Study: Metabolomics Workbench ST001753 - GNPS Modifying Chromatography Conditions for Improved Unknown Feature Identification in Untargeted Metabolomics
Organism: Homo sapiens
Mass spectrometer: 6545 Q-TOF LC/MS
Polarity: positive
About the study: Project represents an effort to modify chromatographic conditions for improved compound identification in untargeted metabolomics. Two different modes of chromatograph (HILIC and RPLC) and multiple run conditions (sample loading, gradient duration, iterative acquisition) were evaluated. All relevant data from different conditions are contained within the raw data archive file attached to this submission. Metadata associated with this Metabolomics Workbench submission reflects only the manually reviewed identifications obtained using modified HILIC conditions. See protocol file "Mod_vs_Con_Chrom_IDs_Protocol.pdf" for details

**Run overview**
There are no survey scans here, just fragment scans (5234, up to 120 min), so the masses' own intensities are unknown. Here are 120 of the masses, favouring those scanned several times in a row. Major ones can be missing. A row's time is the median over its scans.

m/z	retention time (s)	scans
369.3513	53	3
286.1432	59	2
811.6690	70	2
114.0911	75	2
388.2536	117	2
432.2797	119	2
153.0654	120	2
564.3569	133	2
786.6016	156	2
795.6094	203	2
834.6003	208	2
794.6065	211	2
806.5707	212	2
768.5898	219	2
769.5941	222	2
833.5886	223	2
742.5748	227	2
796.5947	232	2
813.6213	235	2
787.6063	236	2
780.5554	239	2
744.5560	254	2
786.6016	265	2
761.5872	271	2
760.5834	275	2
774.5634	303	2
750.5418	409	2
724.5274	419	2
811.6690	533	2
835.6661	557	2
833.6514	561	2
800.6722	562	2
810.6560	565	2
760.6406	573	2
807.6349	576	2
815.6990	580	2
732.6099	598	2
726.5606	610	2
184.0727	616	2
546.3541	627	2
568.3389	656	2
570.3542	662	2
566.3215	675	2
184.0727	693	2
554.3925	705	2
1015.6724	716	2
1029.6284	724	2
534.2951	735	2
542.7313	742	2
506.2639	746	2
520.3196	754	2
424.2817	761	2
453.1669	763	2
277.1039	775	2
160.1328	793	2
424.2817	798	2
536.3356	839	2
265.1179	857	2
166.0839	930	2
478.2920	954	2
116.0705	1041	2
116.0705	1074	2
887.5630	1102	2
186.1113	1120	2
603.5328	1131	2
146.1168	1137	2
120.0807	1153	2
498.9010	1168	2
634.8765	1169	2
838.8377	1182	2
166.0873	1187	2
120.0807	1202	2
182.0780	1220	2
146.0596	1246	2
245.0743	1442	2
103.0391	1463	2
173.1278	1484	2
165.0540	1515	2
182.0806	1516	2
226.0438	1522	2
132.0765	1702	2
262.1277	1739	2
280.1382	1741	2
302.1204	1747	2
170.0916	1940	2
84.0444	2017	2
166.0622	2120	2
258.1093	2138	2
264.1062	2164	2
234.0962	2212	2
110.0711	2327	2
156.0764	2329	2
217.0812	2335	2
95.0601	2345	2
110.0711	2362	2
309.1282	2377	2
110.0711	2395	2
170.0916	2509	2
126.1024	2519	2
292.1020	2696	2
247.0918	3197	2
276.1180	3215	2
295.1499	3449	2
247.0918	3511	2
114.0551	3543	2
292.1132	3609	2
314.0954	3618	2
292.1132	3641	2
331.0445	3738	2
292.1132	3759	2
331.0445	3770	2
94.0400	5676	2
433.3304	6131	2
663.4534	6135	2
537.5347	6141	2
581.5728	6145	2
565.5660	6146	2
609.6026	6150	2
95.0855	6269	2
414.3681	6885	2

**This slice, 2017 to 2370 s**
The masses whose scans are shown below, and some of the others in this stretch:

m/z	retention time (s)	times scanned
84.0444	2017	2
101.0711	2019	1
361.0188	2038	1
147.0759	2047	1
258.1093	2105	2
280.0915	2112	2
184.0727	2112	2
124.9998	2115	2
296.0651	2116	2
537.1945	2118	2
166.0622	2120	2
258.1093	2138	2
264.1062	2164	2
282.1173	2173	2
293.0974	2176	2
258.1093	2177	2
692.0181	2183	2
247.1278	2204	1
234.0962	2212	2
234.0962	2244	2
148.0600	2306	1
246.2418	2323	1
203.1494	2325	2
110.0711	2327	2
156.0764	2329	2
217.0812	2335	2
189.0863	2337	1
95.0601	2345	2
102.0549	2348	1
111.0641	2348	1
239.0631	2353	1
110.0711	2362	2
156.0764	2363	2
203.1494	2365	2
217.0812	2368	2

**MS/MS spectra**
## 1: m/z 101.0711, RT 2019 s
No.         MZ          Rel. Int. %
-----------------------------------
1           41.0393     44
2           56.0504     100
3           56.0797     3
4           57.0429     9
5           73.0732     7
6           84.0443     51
Composition C4H9N2O+; not identified further. Another ion of the same compound would help confirm this.

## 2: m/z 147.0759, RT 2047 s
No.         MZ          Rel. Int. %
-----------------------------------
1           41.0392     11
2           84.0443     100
C5H10N2O3, seen as [M+H]+; assigned to Glutamine, NC(=O)CCC(N)C(=O)O. Class: Carboxylic acids and derivatives.
Chance of each structure for C5H10N2O3 [M+H]+:
Glutamine, NC(=O)CCC(N)C(=O)O: 0.92
something else: 0.08
Peak assignments:
41.0392 = C3H5+ (C2H6N2O3 lost)
84.0443 = C4H6NO+ (CH5NO2 lost)

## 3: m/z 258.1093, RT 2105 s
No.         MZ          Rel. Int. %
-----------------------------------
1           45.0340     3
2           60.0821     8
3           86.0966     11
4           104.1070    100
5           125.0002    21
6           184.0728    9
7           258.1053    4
C8H20NO6P, seen as [M+H]+. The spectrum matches Glycero-3-phosphocholine, C[N+](C)(C)CCOP(=O)([O-])OCC(O)CO (MSI level 2).
Peak assignments:
45.0340 = C2H5O+
86.0966 = C5H12N+ (C3H9O6P lost)
104.1070 = C5H14NO+ (C3H7O5P lost)
125.0002 = C2H6O4P+ (C6H15NO2 lost)
184.0728 = C5H15NO4P+ (C3H6O2 lost)

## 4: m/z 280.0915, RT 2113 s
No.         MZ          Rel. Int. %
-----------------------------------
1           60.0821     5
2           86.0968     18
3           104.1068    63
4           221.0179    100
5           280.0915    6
C8H20NO6P, seen as [M+Na]+; assigned to Glycero-3-phosphocholine, C[N+](C)(C)CCOP(=O)([O-])OCC(O)CO. Class: Glycerophospholipids.
Chance of each structure for C8H20NO6P [M+Na]+:
Glycero-3-phosphocholine, C[N+](C)(C)CCOP(=O)([O-])OCC(O)CO: 0.98
something else: 0.02
Peak assignments:
86.0968 = C5H12N+ (C3H8NaO6P lost)
104.1068 = C5H14NO+ choline
221.0179 = C5H11NaO6P+ (*CCOP(=O)([O-])OCC(O)CO)
280.0915 = precursor

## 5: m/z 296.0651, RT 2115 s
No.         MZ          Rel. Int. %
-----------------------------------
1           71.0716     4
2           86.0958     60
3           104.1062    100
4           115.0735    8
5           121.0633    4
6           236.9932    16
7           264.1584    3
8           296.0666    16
Elutes with scan 4, and together they fit one molecule, C8H20NO6P, as [M+Na]+ there and [M+K]+ here. C8H20NO6P, seen as [M+K]+; assigned to Glycero-3-phosphocholine, C[N+](C)(C)CCOP(=O)([O-])OCC(O)CO. Class: Glycerophospholipids.
Chance of each structure for C8H20NO6P [M+K]+:
Glycero-3-phosphocholine, C[N+](C)(C)CCOP(=O)([O-])OCC(O)CO: 0.94
something else: 0.06
Peak assignments:
86.0958 = C5H12N+
104.1062 = C5H14NO+ choline
236.9932 = C5H11KO6P+ (*CCOP(=O)([O-])OCC(O)CO)
296.0666 = precursor

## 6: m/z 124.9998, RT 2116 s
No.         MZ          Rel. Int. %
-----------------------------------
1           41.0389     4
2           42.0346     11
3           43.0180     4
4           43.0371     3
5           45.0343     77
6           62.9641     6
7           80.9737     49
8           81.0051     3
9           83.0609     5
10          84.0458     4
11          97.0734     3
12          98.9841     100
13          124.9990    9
Composition C2H6O4P+; not identified further. May be an in-source fragment.
Peak assignments:
43.0180 = C2H3O+ (H3O3P lost)
45.0343 = C2H5O+ (HPO3 lost)
80.9737 = H2O3P+ (C2H4O lost)
98.9841 = H4O4P+ (C2H2 lost)
124.9990 = precursor

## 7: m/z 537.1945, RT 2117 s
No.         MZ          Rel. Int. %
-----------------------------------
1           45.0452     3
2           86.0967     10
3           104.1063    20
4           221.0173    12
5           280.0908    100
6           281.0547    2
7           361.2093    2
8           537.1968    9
Composition C16H40N2NaO12P2+; not identified further.
Peak assignments:
86.0967 = C5H12N+
104.1063 = C5H14NO+
280.0908 = C8H20NNaO6P+
537.1968 = precursor

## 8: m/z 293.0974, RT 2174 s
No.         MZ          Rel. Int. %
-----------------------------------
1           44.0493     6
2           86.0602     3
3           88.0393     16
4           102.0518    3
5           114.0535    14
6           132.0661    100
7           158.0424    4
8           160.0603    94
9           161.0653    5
Level 2: EDTA | C10H16N2O8 | [M+H]+ | O=C(O)CN(CCN(CC(=O)O)CC(=O)O)CC(=O)O.
Peak assignments:
86.0602 = C4H8NO+
88.0393 = C3H6NO2+
132.0661 = C5H10NO3+ (C5H7NO5 lost)
160.0603 = C6H10NO4+ (*CCN(CC(=O)O)CC(=O)O)

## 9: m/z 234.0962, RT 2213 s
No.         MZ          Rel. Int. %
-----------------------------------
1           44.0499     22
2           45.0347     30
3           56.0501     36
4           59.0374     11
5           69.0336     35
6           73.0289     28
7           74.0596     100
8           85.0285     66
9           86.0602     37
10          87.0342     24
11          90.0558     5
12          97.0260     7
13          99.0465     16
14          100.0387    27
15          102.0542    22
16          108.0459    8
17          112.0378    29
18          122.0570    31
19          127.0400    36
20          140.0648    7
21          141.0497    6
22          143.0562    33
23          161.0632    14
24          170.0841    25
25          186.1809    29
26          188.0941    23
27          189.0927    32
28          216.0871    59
Composition C9H16NO6+; not identified further.
Peak assignments:
44.0499 = C2H6N+ (C7H10O6 lost)
56.0501 = C3H6N+ (C6H10O6 lost)
69.0336 = C4H5O+ (C5H11NO5 lost)
73.0289 = C3H5O2+ (C6H11NO4 lost)
74.0596 = C3H8NO+ (C6H8O5 lost)
85.0285 = C4H5O2+ (C5H11NO4 lost)
86.0602 = C4H8NO+ (C5H8O5 lost)
100.0387 = C4H6NO2+ (C5H10O4 lost)
102.0542 = C4H8NO2+ (C5H8O4 lost)
216.0871 = C9H14NO5+ (H2O lost)

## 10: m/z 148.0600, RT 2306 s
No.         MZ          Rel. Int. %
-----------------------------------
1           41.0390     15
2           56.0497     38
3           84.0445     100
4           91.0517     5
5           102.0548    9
C5H9NO4, seen as [M+H]+; assigned to glutamic acid, NC(CCC(=O)O)C(=O)O. Class: Carboxylic acids and derivatives.
Chance of each structure for C5H9NO4 [M+H]+:
glutamic acid, NC(CCC(=O)O)C(=O)O: 0.93
something else: 0.07
Peak assignments:
41.0390 = C3H5+ (C2H5NO4 lost)
56.0497 = C3H6N+ (C2H4O4 lost)
84.0445 = C4H6NO+ (CH2O2 + H2O lost)
102.0548 = C4H8NO2+ (CH2O2 lost)

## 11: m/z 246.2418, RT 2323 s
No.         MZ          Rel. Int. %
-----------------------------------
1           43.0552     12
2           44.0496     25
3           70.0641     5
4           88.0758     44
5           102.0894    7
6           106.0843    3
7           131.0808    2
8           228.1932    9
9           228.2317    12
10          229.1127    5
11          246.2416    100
Composition C14H32NO2+; not identified further.
Peak assignments:
228.2317 = C14H30NO+ (H2O lost)
246.2416 = precursor

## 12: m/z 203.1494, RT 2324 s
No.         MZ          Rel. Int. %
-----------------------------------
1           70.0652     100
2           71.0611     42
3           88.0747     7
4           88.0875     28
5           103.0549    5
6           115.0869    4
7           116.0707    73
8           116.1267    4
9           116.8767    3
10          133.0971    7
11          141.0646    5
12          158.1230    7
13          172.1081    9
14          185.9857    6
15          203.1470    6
Symmetric dimethylarginine, C8H18N4O2, [M+H]+, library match (level 2). SMILES CN=C(NC)NCCCC(N)C(=O)O. (Carboxylic acids and derivatives).
Peak assignments:
70.0652 = C4H8N+ (C4H11N3O2 lost)
71.0611 = C3H7N2+ (C5H12N2O2 lost)
88.0747 = C4H10NO+ (C4H9N3O lost)
88.0875 = C3H10N3+ (C5H9NO2 lost)
115.0869 = C5H11N2O+ (C3H8N2O lost)
116.0707 = C5H10NO2+ (*CCCC(N)C(=O)O)
133.0971 = C5H13N2O2+ (*NCCCC(N)C(=O)O)
172.1081 = C7H14N3O2+ (CH5N lost)

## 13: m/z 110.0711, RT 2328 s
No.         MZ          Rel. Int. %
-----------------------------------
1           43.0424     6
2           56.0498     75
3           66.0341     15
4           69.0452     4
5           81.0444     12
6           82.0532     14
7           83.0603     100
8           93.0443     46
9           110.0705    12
Composition C5H8N3+; not identified further.
Peak assignments:
56.0498 = C3H6N+ (C2H2N2 lost)
66.0341 = C4H4N+ (CH4N2 lost)
81.0444 = C4H5N2+ (CH3N lost)
83.0603 = C4H7N2+ (HCN lost)
93.0443 = C5H5N2+ (NH3 lost)
110.0705 = precursor

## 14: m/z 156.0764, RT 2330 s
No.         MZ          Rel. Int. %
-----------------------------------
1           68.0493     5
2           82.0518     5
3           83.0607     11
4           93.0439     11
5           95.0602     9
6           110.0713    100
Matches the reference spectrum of histidine. Formula C6H9N3O2, ion [M+H]+, structure NC(Cc1cnc[nH]1)C(=O)O.
Peak assignments:
68.0493 = C4H6N+ (C2H4N2O2 lost)
83.0607 = C4H7N2+ (*Cc1cnc[nH]1)
93.0439 = C5H5N2+ (CH5NO2 lost)
95.0602 = C5H7N2+ (CH3NO2 lost)
110.0713 = C5H8N3+ histidine immonium

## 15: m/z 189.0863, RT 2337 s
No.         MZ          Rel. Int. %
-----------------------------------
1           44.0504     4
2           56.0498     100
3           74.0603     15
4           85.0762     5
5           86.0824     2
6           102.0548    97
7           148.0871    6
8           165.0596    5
Likely formula C7H12N2O4 ([M+H]+, ion C7H13N2O4+). Class: Carboxylic acids and derivatives.
Peak assignments:
56.0498 = C3H6N+ (C4H7NO4 lost)
74.0603 = C3H8NO+ (C4H5NO3 lost)
85.0762 = C4H9N2+ (C3H4O4 lost)
102.0548 = C4H8NO2+ (C3H5NO2 lost)

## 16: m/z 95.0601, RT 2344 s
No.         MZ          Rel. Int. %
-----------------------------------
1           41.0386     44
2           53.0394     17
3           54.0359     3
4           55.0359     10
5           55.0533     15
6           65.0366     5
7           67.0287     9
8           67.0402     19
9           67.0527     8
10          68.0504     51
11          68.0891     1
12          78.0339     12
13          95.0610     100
Likely formula C5H6N2 ([M+H]+, ion C5H7N2+). A better scan would help confirm this.
Peak assignments:
41.0386 = C3H5+ (C2H2N2 lost)
53.0394 = C4H5+ (CH2N2 lost)
55.0533 = C4H7+ (CN2 lost)
67.0287 = C3H3N2+ (C2H4 lost)
78.0339 = C5H4N+ (NH3 lost)
95.0610 = precursor

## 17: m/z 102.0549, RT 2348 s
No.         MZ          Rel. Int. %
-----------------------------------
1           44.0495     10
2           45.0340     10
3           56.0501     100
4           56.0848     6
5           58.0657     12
Likely formula C4H7NO2 ([M+H]+, ion C4H8NO2+).
Chance of each structure for C4H7NO2 [M+H]+:
Homoserine lactone, NC1CCOC1=O: 0.11
something else: 0.89
Peak assignments:
44.0495 = C2H6N+ (C2H2O2 lost)
45.0340 = C2H5O+ (C2H3NO lost)
56.0501 = C3H6N+ (CH2O2 lost)
58.0657 = C3H8N+ (CO2 lost)

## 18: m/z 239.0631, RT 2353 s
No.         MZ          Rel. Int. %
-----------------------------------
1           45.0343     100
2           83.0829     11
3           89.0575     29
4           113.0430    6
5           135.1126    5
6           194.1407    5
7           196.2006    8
Likely formula C8H12N2O5 ([M+Na]+, ion C8H12N2NaO5+). Class: Carboxylic acids and derivatives. Another ion of the same compound would help confirm this.
Peak assignments:
45.0343 = C2H5O+ (C6H7N2NaO4 lost)

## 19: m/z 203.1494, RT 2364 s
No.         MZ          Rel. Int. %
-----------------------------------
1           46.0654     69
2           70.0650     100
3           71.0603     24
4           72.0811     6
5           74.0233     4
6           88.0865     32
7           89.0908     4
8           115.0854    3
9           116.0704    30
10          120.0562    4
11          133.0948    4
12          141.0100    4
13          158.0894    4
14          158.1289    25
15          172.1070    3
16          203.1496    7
Likely formula C8H18N4O2 ([M+H]+, ion C8H19N4O2+). Class: Carboxylic acids and derivatives.
Peak assignments:
46.0654 = C2H8N+ (C6H11N3O2 lost)
70.0650 = C4H8N+ (C4H11N3O2 lost)
71.0603 = C3H7N2+ (C5H12N2O2 lost)
72.0811 = C4H10N+ (C4H9N3O2 lost)
74.0233 = C2H4NO2+ (C6H15N3 lost)
88.0865 = C3H10N3+ (C5H9NO2 lost)
116.0704 = C5H10NO2+ (C3H9N3 lost)
158.1289 = C7H16N3O+ (CH3NO lost)
203.1496 = precursor

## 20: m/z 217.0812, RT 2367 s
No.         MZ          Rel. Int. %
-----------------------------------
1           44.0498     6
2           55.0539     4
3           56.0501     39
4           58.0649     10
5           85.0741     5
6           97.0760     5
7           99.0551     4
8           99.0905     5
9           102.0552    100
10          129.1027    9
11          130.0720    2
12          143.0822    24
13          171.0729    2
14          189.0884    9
Likely formula C8H12N2O5 ([M+H]+, ion C8H13N2O5+). Class: Carboxylic acids and derivatives.
Chance of each structure:
2-[4-(carboxymethyl)-3-oxopiperazin-1-yl]acetic acid, O=C(O)CN1CCN(CC(=O)O)C(=O)C1 as [M+H]+: 0.39
Ethylenediaminetriacetic acid, O=C(O)CNCCN(CC(=O)O)CC(=O)O as [M+H-H2O]+: 0.10
something else: 0.51
Peak assignments:
44.0498 = C2H6N+ (C6H7NO5 lost)
55.0539 = C4H7+ (C4H6N2O5 lost)
56.0501 = C3H6N+ (C5H7NO5 lost)
58.0649 = C3H8N+ (C5H5NO5 lost)
97.0760 = C5H9N2+ (C3H4O5 lost)
99.0551 = C4H7N2O+ (C4H6O4 lost)
102.0552 = C4H8NO2+ (C4H5NO3 lost)
129.1027 = C6H13N2O+ (C2O4 lost)
143.0822 = C6H11N2O2+ (C2H2O3 lost)

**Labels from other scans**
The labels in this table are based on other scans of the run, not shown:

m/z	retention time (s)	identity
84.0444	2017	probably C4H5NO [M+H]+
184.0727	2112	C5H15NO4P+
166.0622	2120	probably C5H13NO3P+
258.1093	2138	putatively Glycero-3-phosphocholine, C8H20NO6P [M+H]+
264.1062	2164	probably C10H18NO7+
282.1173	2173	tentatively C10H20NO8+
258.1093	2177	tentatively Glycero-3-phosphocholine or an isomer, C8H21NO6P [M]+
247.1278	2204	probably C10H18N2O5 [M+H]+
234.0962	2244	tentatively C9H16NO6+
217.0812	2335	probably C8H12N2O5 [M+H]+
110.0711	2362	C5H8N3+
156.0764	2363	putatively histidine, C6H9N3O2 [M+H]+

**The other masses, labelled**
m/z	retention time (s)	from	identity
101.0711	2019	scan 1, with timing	probably [M+NH4]+ of the molecule that gives 84.0444 (C4H5NO)
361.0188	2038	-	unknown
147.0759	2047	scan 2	Glutamine, C5H10N2O3 [M+H]+
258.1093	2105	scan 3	putatively Glycero-3-phosphocholine, C8H20NO6P [M+H]+
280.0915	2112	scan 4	Glycero-3-phosphocholine, C8H20NO6P [M+Na]+
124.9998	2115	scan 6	C2H6O4P+
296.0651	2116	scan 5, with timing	probably [M+K]+ of the molecule that gives 280.0915 (Glycero-3-phosphocholine)
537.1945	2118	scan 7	C16H40N2NaO12P2+
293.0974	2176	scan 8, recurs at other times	putatively EDTA, C10H16N2O8 [M+H]+, usually a lab contaminant (perhaps background, or a peak's tail)
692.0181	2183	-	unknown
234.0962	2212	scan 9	C9H16NO6+
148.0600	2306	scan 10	glutamic acid, C5H9NO4 [M+H]+
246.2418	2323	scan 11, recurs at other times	C14H32NO2+ (perhaps background, or a peak's tail)
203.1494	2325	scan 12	putatively Symmetric dimethylarginine, C8H18N4O2 [M+H]+
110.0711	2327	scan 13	C5H8N3+
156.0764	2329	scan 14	putatively histidine, C6H9N3O2 [M+H]+
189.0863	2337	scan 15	probably C7H12N2O4 [M+H]+
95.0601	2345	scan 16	probably C5H6N2 [M+H]+
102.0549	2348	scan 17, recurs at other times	probably C4H7NO2 [M+H]+ (perhaps background, or a peak's tail)
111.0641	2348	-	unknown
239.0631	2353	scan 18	probably C8H12N2O5 [M+Na]+
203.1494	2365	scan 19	probably C8H18N4O2 [M+H]+
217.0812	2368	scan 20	probably C8H12N2O5 [M+H]+

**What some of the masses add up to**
- At 2017 s, 2 masses probably come from one molecule, C4H5NO: 84.0444 [M+H]+ and 101.0711 [M+NH4]+.
- At 2112 s, 2 masses probably come from one molecule, Glycero-3-phosphocholine (C8H20NO6P): 280.0915 [M+Na]+ and 296.0651 [M+K]+.